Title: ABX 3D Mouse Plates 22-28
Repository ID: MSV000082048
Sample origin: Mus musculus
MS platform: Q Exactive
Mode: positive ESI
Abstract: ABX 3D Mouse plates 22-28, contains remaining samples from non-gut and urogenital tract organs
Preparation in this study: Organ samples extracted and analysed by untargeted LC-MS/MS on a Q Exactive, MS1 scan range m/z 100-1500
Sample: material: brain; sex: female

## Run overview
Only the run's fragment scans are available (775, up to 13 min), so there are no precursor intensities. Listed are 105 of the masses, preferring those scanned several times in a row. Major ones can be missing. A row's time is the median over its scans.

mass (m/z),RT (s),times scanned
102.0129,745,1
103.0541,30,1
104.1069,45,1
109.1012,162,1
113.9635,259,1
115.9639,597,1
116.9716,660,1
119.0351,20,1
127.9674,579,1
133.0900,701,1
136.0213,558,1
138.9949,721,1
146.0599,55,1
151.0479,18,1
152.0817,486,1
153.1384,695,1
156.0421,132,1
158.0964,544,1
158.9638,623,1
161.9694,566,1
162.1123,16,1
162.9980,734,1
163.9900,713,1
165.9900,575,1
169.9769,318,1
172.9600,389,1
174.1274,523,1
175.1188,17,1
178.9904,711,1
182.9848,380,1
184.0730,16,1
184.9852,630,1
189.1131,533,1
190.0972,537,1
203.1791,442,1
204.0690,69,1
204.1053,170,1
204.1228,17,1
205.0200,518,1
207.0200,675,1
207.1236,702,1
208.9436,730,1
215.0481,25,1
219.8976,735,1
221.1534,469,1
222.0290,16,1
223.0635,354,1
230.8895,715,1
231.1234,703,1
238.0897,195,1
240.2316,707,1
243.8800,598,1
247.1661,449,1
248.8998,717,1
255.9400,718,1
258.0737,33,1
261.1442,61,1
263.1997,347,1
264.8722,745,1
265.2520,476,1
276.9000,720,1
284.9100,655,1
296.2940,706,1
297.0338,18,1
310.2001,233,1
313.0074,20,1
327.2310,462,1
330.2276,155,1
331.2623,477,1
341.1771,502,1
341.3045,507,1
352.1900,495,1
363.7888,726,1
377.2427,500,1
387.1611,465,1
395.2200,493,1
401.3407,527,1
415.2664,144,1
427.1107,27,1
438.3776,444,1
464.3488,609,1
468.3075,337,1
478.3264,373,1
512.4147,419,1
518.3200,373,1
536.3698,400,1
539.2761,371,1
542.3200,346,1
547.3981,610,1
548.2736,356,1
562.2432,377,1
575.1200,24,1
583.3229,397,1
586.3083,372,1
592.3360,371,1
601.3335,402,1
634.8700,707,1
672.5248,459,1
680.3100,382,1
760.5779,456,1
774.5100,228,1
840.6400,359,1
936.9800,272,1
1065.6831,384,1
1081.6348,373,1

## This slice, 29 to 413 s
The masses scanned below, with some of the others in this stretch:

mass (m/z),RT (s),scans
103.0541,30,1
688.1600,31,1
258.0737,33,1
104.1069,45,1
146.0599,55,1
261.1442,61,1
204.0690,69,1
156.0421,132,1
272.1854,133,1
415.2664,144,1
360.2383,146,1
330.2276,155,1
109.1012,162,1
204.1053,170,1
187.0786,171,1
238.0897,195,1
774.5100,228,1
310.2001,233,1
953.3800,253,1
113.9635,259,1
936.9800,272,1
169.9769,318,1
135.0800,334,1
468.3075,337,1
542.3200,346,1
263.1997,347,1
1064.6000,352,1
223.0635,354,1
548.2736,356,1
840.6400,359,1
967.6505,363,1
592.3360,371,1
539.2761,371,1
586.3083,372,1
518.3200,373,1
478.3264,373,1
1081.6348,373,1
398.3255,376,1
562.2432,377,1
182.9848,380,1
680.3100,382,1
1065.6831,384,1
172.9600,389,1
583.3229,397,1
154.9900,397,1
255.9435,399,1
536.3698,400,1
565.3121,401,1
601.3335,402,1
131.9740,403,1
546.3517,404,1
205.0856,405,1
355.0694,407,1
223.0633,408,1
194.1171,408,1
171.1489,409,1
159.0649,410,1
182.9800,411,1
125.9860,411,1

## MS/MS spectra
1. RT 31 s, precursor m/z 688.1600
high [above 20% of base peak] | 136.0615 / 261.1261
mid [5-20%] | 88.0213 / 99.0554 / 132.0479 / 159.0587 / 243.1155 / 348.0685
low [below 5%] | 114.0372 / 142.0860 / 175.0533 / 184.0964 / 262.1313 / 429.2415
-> Fragments with one fitting formula: 136.0615 C5H6N5+, 99.0554 C4H7N2O+. Commonly read as 136.0615 (protonated adenine), though other structures fit.

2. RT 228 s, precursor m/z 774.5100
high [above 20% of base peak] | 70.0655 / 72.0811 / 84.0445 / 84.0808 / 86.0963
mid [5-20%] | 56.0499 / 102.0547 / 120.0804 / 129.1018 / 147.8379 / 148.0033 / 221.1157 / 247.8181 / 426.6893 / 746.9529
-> Fragments with one fitting formula: 129.1018 C6H13N2O+, 120.0804 C8H10N+, 102.0547 C4H8NO2+, 86.0963 C5H12N+, 84.0808 C5H10N+, 84.0445 C4H6NO+, 72.0811 C4H10N+, 70.0655 C4H8N+, 56.0499 C3H6N+. Commonly read as 120.0804 (phenylalanine immonium), 86.0963 (leucine or isoleucine immonium), 84.0808 (lysine or pipecolate immonium), though other structures fit.

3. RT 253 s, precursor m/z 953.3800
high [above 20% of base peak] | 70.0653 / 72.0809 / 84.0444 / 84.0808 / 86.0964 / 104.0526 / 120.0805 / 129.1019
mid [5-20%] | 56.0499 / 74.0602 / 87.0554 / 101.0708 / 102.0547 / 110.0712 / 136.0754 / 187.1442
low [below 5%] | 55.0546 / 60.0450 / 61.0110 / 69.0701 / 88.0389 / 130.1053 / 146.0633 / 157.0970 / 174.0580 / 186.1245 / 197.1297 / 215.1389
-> Fragments with one fitting formula: 136.0754 C8H10NO+, 129.1019 C6H13N2O+, 120.0805 C8H10N+, 110.0712 C5H8N3+, 102.0547 C4H8NO2+, 101.0708 C4H9N2O+, 87.0554 C3H7N2O+, 86.0964 C5H12N+, 84.0808 C5H10N+, 84.0444 C4H6NO+, 74.0602 C3H8NO+, 72.0809 C4H10N+, 70.0653 C4H8N+, 56.0499 C3H6N+. Commonly read as 120.0805 (phenylalanine immonium), 86.0964 (leucine or isoleucine immonium), 84.0808 (lysine or pipecolate immonium), though other structures fit.

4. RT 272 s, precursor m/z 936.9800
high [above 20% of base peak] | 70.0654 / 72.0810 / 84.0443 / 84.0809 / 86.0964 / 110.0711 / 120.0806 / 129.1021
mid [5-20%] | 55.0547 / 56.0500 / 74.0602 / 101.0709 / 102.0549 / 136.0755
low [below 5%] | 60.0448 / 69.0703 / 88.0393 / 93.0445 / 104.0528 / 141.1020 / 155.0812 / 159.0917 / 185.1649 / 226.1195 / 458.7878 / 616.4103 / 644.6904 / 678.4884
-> Fragments with one fitting formula: 136.0755 C8H10NO+, 129.1021 C6H13N2O+, 120.0806 C8H10N+, 110.0711 C5H8N3+, 102.0549 C4H8NO2+, 101.0709 C4H9N2O+, 86.0964 C5H12N+, 84.0809 C5H10N+, 84.0443 C4H6NO+, 74.0602 C3H8NO+, 72.0810 C4H10N+, 70.0654 C4H8N+, 56.0500 C3H6N+, 55.0547 C4H7+. Commonly read as 120.0806 (phenylalanine immonium), 110.0711 (histidine immonium), 86.0964 (leucine or isoleucine immonium), though other structures fit.

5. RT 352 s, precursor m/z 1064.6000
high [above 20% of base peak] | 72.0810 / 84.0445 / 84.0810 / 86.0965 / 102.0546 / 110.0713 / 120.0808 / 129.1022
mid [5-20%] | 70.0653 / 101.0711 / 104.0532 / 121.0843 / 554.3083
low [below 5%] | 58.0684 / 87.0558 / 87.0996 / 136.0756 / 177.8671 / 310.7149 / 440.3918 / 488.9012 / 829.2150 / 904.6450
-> Fragments with one fitting formula: 129.1022 C6H13N2O+, 120.0808 C8H10N+, 110.0713 C5H8N3+, 102.0546 C4H8NO2+, 101.0711 C4H9N2O+, 86.0965 C5H12N+, 84.0810 C5H10N+, 84.0445 C4H6NO+, 72.0810 C4H10N+, 70.0653 C4H8N+. Commonly read as 120.0808 (phenylalanine immonium), 110.0713 (histidine immonium), 86.0965 (leucine or isoleucine immonium), though other structures fit.

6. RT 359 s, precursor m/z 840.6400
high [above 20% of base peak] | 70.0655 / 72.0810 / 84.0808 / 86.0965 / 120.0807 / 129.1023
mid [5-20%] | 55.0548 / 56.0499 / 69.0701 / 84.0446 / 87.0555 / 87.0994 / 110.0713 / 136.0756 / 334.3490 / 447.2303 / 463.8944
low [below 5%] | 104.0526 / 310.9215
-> Fragments with one fitting formula: 136.0756 C8H10NO+, 129.1023 C6H13N2O+, 120.0807 C8H10N+, 110.0713 C5H8N3+, 87.0555 C3H7N2O+, 86.0965 C5H12N+, 84.0808 C5H10N+, 84.0446 C4H6NO+, 72.0810 C4H10N+, 70.0655 C4H8N+, 69.0701 C5H9+, 56.0499 C3H6N+. Commonly read as 120.0807 (phenylalanine immonium), 86.0965 (leucine or isoleucine immonium), 84.0808 (lysine or pipecolate immonium), though other structures fit.

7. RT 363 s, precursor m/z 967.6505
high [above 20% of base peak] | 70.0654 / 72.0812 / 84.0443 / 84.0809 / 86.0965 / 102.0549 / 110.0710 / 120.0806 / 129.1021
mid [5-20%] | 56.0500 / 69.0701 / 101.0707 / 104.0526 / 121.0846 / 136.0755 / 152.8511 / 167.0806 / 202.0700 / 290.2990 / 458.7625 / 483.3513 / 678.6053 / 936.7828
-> Fragments with one fitting formula: 136.0755 C8H10NO+, 129.1021 C6H13N2O+, 120.0806 C8H10N+, 110.0710 C5H8N3+, 102.0549 C4H8NO2+, 101.0707 C4H9N2O+, 86.0965 C5H12N+, 84.0809 C5H10N+, 84.0443 C4H6NO+, 72.0812 C4H10N+, 70.0654 C4H8N+, 69.0701 C5H9+, 56.0500 C3H6N+. Commonly read as 120.0806 (phenylalanine immonium), 110.0710 (histidine immonium), 86.0965 (leucine or isoleucine immonium), though other structures fit.

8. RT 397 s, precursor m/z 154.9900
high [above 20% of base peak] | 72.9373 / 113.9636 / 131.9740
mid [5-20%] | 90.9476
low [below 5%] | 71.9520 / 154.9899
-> Likely inorganic or metal-containing ion. (p = 0.80)

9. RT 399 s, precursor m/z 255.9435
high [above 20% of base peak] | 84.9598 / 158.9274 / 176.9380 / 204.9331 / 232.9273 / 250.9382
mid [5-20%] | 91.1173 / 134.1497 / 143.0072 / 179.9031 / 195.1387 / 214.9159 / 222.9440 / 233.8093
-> Likely inorganic or metal-containing ion. (p = 0.80)

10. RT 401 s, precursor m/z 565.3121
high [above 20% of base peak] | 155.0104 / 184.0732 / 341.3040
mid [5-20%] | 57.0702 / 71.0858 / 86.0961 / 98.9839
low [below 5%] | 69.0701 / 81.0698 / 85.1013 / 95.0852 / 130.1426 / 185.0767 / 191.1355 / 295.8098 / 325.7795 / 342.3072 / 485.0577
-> Fragments with one fitting formula: 86.0961 C5H12N+, 71.0858 C5H11+, 57.0702 C4H9+.

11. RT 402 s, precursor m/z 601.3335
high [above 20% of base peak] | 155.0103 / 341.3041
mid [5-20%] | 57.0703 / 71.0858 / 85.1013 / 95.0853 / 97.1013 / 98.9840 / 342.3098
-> Probably LPI 18:0, C27H53O12P, as [M+H]+. (p = 0.72).
Peak formulas, by exact mass:
  57.0703 = C4H9+
  71.0858 = C5H11+
  85.1013 = C6H13+
  95.0853 = C7H11+
  97.1013 = C7H13+
  98.9840 = H4O4P+
  155.0103 = C3H8O5P+
  341.3041 = C21H41O3+

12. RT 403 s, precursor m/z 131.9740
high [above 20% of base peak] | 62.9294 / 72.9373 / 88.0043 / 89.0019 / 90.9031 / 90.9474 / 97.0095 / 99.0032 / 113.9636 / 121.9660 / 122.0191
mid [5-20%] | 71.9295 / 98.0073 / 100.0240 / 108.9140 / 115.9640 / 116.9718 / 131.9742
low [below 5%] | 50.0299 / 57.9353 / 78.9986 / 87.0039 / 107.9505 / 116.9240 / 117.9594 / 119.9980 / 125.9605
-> Likely inorganic or metal-containing ion. (p = 0.80)

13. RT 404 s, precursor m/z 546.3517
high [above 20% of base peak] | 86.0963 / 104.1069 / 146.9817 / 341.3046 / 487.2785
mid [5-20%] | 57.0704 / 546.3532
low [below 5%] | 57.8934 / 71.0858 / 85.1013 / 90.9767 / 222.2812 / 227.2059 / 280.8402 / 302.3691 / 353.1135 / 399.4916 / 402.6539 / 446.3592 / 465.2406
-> Likely formula C26H54NO7P ([M+Na]+, ion C26H54NNaO7P+). (p = 0.97). Likely class: Glycerophospholipids.
Peak formulas, by exact mass:
  57.0704 = C4H9+
  71.0858 = C5H11+
  85.1013 = C6H13+
  86.0963 = C5H12N+
  104.1069 = C5H14NO+
  146.9817 = C2H5NaO4P+
  341.3046 = C21H41O3+
  487.2785 = C23H45NaO7P+ (C3H9N lost)
  546.3532 = C26H54NNaO7P+ (precursor)

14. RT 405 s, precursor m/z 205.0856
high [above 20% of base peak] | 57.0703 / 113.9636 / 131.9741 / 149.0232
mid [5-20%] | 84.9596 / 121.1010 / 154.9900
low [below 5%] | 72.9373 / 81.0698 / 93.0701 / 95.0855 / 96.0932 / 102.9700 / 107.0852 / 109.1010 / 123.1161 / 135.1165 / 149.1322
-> Composition C12H13O3+; not identified further. Much of the strong signal is not assigned to this ion.

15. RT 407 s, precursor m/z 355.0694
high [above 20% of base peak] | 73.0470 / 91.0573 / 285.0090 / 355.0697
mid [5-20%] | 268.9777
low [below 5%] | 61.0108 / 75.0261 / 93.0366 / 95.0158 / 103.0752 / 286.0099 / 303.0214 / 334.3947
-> Likely siloxane background ion. (p = 0.95)

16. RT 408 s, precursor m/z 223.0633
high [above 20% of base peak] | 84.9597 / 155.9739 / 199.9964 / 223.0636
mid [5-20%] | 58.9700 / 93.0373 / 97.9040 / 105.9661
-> Likely inorganic or metal-containing ion. This scan alone may not settle the call. (p = 0.78)

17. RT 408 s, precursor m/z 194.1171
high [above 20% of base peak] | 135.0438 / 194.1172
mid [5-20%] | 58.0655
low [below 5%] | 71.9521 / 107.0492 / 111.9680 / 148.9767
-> Tentatively (4-carboxyphenyl)methyl-trimethylazanium, C[N+](C)(C)Cc1ccc(C(=O)O)cc1 (C11H16NO2, [M]+). (p = 0.58).
Peak formulas, by exact mass:
  58.0655 = C3H8N+
  107.0492 = C7H7O+ (C4H9NO lost)
  135.0438 = C8H7O2+ (C3H9N lost)
  194.1172 = C11H16NO2+ (precursor)
Ranked candidates for C11H16NO2 [M]+:
  (4-carboxyphenyl)methyl-trimethylazanium, C[N+](C)(C)Cc1ccc(C(=O)O)cc1, p=58%
  (3-carboxyphenyl)methyl-trimethylazanium, C[N+](C)(C)Cc1cccc(C(=O)O)c1, p=6%
  not listed, p=36%

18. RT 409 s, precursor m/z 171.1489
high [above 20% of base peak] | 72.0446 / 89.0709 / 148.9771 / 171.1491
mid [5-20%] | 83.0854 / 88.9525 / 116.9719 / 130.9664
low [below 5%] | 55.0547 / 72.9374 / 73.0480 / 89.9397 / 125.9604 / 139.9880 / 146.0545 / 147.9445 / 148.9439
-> Tentatively 3-Cyclohexyl-1,1-dimethylurea, CN(C)C(=O)NC1CCCCC1 (C9H18N2O, [M+H]+). (p = 0.57).
Peak formulas, by exact mass:
  55.0547 = C4H7+
  72.0446 = C3H6NO+ (C6H13N lost)
  83.0854 = C6H11+ (C3H8N2O lost)
  89.0709 = C3H9N2O+ (C6H10 lost)
  171.1491 = C9H19N2O+ (precursor)
Ranked candidates for C9H18N2O [M+H]+:
  3-Cyclohexyl-1,1-dimethylurea, CN(C)C(=O)NC1CCCCC1, p=57%
  not listed, p=43%

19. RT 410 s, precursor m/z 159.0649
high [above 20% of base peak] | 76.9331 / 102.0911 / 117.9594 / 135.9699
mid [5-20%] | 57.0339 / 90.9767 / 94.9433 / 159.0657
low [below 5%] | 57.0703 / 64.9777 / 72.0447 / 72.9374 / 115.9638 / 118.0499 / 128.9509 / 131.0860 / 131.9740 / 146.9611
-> Tentative composition C7H11O4+. This scan alone may not settle the call. Much of the strong signal is not assigned to this ion.

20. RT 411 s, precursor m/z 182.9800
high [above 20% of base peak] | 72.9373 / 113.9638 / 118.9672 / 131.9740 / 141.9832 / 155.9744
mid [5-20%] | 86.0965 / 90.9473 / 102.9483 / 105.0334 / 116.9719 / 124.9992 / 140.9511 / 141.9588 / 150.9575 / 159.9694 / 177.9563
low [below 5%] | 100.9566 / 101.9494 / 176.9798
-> Likely inorganic or metal-containing ion. (p = 0.80)

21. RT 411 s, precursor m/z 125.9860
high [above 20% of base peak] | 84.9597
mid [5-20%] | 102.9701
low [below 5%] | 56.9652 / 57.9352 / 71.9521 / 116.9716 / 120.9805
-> Likely calcium adduct ion: CaC3H4NO2+. (p = 0.65)

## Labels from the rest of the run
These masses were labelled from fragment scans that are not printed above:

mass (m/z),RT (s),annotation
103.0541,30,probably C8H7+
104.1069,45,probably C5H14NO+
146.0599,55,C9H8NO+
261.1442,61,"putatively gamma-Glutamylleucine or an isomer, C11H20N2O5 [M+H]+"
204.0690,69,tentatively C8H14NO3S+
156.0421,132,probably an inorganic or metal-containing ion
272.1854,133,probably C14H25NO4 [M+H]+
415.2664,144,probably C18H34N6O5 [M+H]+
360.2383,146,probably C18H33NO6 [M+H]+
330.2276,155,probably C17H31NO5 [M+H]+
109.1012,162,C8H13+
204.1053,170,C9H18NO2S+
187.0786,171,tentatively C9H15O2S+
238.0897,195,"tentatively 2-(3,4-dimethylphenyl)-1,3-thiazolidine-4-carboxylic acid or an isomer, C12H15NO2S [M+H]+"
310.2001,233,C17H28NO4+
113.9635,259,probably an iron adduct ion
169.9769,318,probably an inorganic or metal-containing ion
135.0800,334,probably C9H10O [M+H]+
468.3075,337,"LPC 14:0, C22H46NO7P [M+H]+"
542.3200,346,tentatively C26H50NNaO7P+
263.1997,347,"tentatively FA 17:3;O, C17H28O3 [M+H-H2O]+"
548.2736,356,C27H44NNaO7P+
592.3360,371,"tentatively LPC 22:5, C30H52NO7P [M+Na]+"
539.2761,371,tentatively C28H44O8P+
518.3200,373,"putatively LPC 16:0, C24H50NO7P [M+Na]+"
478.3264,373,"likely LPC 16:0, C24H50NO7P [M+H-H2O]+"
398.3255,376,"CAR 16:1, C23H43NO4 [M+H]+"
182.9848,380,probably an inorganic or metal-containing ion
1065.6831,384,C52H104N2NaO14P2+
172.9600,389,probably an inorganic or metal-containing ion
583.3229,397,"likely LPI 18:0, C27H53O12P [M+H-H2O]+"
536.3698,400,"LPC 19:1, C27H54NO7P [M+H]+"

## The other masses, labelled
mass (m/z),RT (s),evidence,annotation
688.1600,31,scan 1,unlabelled
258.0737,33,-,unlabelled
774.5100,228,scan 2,unlabelled
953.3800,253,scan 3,unlabelled
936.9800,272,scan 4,unlabelled
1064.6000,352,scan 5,unlabelled
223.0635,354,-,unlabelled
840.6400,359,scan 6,unlabelled
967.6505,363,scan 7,unlabelled
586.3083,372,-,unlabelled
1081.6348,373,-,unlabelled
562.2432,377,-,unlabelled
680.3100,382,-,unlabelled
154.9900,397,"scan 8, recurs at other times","probably an inorganic or metal-containing ion (perhaps background, or a peak's tail)"
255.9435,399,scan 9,probably an inorganic or metal-containing ion
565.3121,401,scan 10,unlabelled
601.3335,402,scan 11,"likely LPI 18:0, C27H53O12P [M+H]+"
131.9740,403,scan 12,probably an inorganic or metal-containing ion
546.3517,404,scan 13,probably C26H54NO7P [M+Na]+
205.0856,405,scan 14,probably C12H13O3+ (the spectrum may be mixed)
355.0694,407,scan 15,probably a siloxane background ion
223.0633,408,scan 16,probably an inorganic or metal-containing ion
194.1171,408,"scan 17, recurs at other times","tentatively (4-carboxyphenyl)methyl-trimethylazanium, C11H16NO2 [M]+, usually a lab contaminant (perhaps background, or a peak's tail)"
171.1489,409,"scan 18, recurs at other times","tentatively 3-Cyclohexyl-1,1-dimethylurea, C9H18N2O [M+H]+ (perhaps background, or a peak's tail)"
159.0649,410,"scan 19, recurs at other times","tentatively C7H11O4+ (the spectrum may be mixed) (perhaps background, or a peak's tail)"
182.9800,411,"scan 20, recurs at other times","probably an inorganic or metal-containing ion (perhaps background, or a peak's tail)"
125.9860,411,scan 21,probably a calcium adduct ion